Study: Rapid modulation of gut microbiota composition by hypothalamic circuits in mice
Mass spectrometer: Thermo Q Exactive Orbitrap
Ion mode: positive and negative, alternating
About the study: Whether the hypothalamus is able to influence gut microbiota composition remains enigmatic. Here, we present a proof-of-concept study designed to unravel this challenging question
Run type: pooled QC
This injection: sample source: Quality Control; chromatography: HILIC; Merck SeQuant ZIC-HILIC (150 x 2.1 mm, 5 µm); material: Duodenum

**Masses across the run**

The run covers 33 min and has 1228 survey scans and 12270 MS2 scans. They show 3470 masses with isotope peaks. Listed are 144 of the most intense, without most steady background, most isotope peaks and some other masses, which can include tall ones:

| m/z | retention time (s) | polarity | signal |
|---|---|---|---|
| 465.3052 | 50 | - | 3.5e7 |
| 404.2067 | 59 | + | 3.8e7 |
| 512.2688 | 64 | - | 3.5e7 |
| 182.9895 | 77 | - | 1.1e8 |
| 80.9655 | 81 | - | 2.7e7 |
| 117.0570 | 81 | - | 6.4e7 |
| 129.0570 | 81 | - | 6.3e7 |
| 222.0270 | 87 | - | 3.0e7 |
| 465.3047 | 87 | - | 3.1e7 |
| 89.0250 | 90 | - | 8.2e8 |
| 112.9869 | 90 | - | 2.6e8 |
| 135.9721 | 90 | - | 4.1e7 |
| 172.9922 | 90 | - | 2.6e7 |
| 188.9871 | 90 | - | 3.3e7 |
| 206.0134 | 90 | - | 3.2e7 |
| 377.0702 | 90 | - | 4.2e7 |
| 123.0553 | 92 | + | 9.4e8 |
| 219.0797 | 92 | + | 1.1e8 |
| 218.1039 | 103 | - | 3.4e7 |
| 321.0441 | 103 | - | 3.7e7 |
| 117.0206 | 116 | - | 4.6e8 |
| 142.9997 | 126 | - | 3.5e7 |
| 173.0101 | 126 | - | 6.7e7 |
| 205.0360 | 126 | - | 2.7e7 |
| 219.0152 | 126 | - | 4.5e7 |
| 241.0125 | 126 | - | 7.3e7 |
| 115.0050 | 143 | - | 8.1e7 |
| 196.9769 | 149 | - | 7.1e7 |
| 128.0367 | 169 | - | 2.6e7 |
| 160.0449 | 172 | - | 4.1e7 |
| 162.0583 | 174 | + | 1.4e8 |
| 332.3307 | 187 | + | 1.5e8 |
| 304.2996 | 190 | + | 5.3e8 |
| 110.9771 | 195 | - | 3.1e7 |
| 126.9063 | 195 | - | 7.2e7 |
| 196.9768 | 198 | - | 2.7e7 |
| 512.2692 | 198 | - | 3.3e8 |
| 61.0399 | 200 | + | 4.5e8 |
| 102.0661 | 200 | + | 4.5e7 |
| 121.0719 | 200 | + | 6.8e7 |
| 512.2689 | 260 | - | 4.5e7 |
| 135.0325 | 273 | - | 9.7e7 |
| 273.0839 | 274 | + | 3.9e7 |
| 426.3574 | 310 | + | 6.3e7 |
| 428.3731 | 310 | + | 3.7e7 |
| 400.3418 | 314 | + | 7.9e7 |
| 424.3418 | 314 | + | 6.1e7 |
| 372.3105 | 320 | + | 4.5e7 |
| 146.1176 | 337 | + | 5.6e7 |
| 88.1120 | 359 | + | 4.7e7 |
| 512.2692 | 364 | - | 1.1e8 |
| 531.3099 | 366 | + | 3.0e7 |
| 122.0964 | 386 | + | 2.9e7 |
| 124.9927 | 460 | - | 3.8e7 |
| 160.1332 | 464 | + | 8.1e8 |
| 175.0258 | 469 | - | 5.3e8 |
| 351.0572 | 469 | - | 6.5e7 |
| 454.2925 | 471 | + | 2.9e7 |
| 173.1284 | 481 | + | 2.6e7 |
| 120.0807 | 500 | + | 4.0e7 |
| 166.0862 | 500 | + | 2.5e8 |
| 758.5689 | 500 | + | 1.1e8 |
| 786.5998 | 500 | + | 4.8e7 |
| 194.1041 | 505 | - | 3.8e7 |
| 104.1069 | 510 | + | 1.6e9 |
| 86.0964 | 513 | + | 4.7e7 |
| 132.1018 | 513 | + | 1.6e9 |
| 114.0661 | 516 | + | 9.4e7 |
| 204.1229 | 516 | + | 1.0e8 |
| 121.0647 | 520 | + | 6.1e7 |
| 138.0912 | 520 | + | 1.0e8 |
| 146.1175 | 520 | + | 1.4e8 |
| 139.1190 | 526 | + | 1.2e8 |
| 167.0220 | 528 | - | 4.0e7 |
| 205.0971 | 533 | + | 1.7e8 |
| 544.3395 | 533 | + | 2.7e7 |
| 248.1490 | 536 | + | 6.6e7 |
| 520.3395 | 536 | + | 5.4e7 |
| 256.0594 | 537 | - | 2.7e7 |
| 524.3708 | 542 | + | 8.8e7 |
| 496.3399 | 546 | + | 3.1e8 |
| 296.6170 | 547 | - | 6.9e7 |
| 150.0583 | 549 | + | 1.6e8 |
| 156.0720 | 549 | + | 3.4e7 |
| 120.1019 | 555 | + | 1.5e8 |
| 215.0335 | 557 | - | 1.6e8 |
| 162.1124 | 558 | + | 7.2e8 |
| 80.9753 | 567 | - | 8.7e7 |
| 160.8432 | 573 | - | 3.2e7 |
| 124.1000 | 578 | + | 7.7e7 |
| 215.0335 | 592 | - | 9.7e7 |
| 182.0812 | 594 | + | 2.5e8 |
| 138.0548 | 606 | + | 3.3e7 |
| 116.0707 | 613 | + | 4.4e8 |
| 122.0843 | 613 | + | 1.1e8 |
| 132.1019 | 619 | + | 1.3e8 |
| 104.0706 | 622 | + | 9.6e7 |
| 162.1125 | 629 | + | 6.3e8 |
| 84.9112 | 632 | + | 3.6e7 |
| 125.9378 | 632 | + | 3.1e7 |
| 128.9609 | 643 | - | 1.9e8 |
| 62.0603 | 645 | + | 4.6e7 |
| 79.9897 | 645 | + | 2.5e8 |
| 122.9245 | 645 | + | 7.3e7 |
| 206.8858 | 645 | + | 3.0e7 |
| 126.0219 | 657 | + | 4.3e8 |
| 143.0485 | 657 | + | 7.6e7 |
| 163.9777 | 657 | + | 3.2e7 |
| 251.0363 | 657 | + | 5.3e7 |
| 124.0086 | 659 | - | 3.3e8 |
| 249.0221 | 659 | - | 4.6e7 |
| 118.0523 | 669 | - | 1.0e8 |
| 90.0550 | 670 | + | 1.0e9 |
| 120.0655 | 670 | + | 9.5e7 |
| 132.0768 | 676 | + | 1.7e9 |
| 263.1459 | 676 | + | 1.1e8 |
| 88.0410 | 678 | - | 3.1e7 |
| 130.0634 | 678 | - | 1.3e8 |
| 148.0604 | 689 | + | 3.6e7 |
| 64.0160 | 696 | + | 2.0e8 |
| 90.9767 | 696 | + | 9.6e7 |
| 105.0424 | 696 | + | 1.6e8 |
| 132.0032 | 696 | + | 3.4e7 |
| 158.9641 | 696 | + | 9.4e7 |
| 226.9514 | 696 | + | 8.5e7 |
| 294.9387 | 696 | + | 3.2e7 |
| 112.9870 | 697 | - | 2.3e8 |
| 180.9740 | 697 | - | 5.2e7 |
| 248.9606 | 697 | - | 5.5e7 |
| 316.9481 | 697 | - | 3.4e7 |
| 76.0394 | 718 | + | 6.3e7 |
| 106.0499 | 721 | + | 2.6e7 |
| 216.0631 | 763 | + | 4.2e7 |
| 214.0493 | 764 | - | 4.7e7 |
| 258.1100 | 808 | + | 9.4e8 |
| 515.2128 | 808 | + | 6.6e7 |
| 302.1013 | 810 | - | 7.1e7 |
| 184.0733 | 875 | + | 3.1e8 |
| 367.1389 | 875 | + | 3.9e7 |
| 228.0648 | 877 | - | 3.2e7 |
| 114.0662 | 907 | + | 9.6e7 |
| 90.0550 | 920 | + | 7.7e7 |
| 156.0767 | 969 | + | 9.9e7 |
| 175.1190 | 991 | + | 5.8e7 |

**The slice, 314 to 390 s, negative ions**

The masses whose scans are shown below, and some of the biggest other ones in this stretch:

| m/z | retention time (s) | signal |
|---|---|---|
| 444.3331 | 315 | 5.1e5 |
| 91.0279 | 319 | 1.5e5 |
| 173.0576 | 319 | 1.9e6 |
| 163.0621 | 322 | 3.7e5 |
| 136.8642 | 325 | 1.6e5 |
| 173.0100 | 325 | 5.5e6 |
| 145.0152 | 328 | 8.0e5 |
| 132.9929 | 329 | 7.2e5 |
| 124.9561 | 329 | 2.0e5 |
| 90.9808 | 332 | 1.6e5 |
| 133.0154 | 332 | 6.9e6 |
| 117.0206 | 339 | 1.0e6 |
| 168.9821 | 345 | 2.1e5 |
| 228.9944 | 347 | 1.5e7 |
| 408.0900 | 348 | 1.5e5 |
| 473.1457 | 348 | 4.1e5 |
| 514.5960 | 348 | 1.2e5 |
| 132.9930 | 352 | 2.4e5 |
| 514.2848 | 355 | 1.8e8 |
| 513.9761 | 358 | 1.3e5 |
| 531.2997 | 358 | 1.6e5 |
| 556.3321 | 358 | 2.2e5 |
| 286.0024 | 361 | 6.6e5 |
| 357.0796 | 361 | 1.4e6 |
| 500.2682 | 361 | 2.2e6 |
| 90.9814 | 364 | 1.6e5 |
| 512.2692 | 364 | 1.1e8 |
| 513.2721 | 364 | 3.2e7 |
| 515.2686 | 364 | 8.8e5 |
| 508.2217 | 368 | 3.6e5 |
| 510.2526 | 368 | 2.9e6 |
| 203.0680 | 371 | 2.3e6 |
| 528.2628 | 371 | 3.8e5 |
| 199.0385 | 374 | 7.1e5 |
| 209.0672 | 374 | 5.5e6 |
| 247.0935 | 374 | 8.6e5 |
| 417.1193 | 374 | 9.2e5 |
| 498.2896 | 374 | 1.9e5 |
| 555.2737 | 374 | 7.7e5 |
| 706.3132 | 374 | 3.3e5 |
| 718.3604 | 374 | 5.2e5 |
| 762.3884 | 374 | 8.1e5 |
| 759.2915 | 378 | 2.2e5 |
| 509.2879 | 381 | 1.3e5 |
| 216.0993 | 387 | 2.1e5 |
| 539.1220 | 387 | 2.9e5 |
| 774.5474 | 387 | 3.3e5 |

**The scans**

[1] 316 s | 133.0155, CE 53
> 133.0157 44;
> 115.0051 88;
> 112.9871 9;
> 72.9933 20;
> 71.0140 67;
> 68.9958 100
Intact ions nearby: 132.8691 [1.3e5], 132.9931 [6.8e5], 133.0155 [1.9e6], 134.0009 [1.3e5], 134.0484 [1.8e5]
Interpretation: Tentative composition C5HN4O-. This scan alone may not settle the call.

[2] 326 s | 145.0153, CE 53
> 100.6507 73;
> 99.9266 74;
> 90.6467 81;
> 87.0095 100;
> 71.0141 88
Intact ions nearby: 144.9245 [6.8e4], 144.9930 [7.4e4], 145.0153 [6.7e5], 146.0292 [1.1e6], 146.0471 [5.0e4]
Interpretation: Reads as inorganic or metal-containing ion. This scan alone may not settle the call. Estimated probability 0.78.

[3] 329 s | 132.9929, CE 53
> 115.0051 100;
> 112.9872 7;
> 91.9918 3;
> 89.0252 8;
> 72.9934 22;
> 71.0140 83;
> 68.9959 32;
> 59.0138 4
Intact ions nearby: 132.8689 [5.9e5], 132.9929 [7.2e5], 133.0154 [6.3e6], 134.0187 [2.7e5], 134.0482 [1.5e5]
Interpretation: Fragments with one fitting formula: 71.0140 C3H3O2-. No confident formula. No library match. The spectrum may be mixed.

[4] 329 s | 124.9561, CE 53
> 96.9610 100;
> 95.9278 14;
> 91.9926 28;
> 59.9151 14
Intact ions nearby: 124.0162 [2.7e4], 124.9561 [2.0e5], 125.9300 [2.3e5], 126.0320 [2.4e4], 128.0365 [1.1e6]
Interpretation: Reads as inorganic or metal-containing ion. Estimated probability 0.65.

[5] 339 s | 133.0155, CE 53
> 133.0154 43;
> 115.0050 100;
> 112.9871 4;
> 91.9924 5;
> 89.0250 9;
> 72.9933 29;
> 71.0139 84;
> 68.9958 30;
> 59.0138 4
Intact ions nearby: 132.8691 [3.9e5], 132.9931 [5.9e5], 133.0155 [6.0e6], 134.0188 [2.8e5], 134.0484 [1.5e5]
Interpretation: Tentative composition C5HN4O-. This scan alone may not settle the call.

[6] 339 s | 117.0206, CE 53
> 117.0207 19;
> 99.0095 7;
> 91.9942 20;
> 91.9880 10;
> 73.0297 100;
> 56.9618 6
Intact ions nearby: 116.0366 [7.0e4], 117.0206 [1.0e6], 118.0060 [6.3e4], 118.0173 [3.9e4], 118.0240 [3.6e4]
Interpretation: Neutral losses: CO2 to 73.0297. Fragments with one fitting formula: 73.0297 C3H5O2-. No confident formula. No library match.

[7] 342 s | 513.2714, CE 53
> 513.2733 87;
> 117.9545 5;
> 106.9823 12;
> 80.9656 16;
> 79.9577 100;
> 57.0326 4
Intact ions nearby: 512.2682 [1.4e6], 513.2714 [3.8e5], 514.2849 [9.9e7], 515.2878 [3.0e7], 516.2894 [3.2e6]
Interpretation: Ion C26H42NO7S-, likely [M-H]- of C26H43NO7S; structure open. Estimated probability 0.83. Likely class: Steroids and steroid derivatives. The selected precursor is its M+1 isotope peak.

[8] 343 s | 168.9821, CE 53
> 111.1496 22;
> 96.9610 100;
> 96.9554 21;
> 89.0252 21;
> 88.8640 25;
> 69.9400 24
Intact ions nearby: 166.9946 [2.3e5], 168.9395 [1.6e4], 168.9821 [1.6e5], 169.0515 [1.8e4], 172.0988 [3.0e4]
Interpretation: Reads as inorganic or metal-containing ion. Estimated probability 0.65.

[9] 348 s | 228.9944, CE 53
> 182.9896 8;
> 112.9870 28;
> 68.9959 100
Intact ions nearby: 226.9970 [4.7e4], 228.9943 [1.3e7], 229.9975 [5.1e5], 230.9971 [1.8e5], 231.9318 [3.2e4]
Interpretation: Tentative composition C4H3F6O4-. Estimated probability 0.84.
Peak assignments: 182.9896: C3HF6O2- (loss of CH2O2) | 68.9959: CF3-

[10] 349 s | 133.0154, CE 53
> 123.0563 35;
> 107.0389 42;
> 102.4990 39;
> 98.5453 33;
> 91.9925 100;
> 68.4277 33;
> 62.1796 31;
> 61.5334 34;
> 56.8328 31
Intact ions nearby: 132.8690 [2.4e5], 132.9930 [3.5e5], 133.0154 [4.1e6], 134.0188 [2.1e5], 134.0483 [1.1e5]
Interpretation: Tentative composition C5HN4O-. This scan alone may not settle the call. Some main peaks are unassigned, so the spectrum may be mixed.

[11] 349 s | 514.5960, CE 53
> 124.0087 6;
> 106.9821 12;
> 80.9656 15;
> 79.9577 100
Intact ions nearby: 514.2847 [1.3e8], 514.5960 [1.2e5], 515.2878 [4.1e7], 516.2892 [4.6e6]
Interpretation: Reads as inorganic or metal-containing ion. Estimated probability 0.80. The spectrum may be mixed.

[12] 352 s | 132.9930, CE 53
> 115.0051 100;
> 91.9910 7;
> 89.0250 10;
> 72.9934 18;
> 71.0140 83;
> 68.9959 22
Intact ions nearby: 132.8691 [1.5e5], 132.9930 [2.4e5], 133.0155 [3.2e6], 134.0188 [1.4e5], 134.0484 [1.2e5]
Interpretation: Tentative composition C7HO3-. This scan alone may not settle the call. Some main peaks are unassigned, so the spectrum may be mixed. The spectrum may be mixed.

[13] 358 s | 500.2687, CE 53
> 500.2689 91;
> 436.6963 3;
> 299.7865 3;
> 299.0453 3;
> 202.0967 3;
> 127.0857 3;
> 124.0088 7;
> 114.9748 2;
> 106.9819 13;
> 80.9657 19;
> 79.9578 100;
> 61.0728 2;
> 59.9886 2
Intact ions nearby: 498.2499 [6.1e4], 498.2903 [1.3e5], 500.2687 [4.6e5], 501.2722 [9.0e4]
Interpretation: Ion C25H42NO7S-, likely [M-H]- of C25H43NO7S; structure open. This scan alone may not settle the call. Estimated probability 0.75.
Ranked candidates for C25H43NO7S [M-H]-: 20% CC(CC(=O)NCCS(=O)(=O)O)C1CCC2C3C(O)CC4CC(O)CCC4(C)C3CC(O)C12C | 5% CC12CCC(O)CC1CC(O)C1C2CC(O)C2(C)C(CCCC(=O)NCCS(=O)(=O)O)CCC12 | 4% COC(=O)CCC(C)C1CCC2C3C(NS(=O)(=O)O)CC4CC(O)CCC4(C)C3CC(O)C12C | 4% CC(CCC(=O)NCS(=O)(=O)O)C1CCC2C3C(O)CC4CC(O)CCC4(C)C3CC(O)C12C | 67% none of these
Peak assignments: 500.2689: C25H42NO7S- (precursor) | 106.9819: C2H3O3S- | 80.9657: HO3S-

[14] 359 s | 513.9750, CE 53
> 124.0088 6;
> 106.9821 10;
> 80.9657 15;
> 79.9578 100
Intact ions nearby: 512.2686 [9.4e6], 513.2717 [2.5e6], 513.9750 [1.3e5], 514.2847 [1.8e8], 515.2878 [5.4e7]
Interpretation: Reads as inorganic or metal-containing ion. Estimated probability 0.80. The spectrum may be mixed.

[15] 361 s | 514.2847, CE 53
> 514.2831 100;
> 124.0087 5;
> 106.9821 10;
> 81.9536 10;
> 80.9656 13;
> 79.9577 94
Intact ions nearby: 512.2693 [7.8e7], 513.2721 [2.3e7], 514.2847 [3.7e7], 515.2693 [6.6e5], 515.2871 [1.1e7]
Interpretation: Ion C26H44NO7S-, likely [M-H]- of C26H45NO7S; structure open. Estimated probability 0.84.
Ranked candidates for C26H45NO7S [M-H]-: 7% taurohyocholic acid, CC(CCC(=O)NCCS(=O)(=O)O)C1CCC2C3C(O)C(O)C4CC(O)CCC4(C)C3CCC12C | 6% Taurocholic acid, CC(CCC(=O)NCCS(=O)(=O)O)C1CCC2C3C(O)CC4CC(O)CCC4(C)C3CC(O)C12C | 4% CC(CCC(=O)NCCS(=O)(=O)O)C1CCC2C3(O)CCC4CC(O)CCC4(C)C3CC(O)C12C | 83% none of these
Peak assignments: 514.2831: C26H44NO7S- (precursor) | 80.9656: HO3S-

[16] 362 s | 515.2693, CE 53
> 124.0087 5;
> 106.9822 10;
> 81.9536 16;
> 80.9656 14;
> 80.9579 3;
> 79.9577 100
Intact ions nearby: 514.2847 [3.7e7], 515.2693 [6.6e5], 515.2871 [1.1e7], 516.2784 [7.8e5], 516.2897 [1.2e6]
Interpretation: Tentative composition C26H43O8S-. Estimated probability 0.79. Likely class: Steroids and steroid derivatives. The spectrum may be mixed.
Ranked candidates for C26H44O8S [M-H]-: 22% CC(CCC(=O)OCCS(=O)(=O)O)C1CCC2C3C(O)CC4CC(O)CCC4(C)C3CC(O)C12C | 3% CC(CCC(=O)OCCS(=O)(=O)O)C1CCC2C3C(O)C(O)C4CC(O)CCC4(C)C3CCC12C (in silico) | 75% none of these
Peak assignments: 80.9656: HO3S-

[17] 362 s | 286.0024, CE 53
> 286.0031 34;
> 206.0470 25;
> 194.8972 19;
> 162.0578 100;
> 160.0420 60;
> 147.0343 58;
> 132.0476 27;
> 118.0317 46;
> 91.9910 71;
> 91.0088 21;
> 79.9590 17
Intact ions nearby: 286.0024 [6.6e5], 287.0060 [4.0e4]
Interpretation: Tentative composition C10H8NO7S-. This scan alone may not settle the call. Some main peaks are unassigned, so the spectrum may be mixed.

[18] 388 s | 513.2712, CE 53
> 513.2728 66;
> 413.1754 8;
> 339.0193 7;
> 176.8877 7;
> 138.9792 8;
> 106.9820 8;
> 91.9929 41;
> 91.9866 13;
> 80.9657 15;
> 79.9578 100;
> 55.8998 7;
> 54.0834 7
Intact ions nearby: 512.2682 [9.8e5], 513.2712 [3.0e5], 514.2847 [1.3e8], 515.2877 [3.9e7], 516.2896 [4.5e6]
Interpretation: Tentative composition C26H42NO7S-. The selected precursor is its M+1 isotope peak. Estimated probability 0.73.

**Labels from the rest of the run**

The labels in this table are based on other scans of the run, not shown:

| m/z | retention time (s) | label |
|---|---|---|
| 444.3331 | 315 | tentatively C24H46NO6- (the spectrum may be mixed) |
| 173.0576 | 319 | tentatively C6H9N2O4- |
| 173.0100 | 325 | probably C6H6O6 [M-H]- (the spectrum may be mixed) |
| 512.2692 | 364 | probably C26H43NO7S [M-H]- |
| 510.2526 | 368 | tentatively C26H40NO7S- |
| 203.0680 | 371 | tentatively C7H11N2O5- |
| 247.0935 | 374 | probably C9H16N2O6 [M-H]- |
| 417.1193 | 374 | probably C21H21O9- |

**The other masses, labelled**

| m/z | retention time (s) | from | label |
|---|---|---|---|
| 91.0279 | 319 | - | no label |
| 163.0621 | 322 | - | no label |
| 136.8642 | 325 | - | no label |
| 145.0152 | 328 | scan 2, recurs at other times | probably an inorganic or metal-containing ion (perhaps background, or a peak's tail) |
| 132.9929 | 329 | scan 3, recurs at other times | no label (perhaps background, or a peak's tail) |
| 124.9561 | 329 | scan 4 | probably an inorganic or metal-containing ion |
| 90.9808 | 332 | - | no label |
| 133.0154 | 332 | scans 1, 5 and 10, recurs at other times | tentatively C5HN4O- (perhaps background, or a peak's tail) |
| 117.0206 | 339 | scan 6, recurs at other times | no label (perhaps background, or a peak's tail) |
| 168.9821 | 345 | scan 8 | probably an inorganic or metal-containing ion |
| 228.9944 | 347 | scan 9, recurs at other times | tentatively C4H3F6O4- (perhaps background, or a peak's tail) |
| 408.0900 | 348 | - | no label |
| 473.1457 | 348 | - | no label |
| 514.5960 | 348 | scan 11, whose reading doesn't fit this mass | no label |
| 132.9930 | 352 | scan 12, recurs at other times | tentatively C7HO3- (the spectrum may be mixed) (perhaps background, or a peak's tail) |
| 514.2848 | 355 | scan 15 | probably C26H45NO7S [M-H]- |
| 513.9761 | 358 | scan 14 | probably an inorganic or metal-containing ion |
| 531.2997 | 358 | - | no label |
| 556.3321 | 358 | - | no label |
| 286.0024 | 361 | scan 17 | tentatively C10H8NO7S- (the spectrum may be mixed) |
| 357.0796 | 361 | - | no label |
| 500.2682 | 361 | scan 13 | probably C25H43NO7S [M-H]- |
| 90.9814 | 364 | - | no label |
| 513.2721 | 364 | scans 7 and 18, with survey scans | probably an isotope peak of 512.2692 |
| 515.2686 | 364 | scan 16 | tentatively C26H43O8S- (the spectrum may be mixed) |
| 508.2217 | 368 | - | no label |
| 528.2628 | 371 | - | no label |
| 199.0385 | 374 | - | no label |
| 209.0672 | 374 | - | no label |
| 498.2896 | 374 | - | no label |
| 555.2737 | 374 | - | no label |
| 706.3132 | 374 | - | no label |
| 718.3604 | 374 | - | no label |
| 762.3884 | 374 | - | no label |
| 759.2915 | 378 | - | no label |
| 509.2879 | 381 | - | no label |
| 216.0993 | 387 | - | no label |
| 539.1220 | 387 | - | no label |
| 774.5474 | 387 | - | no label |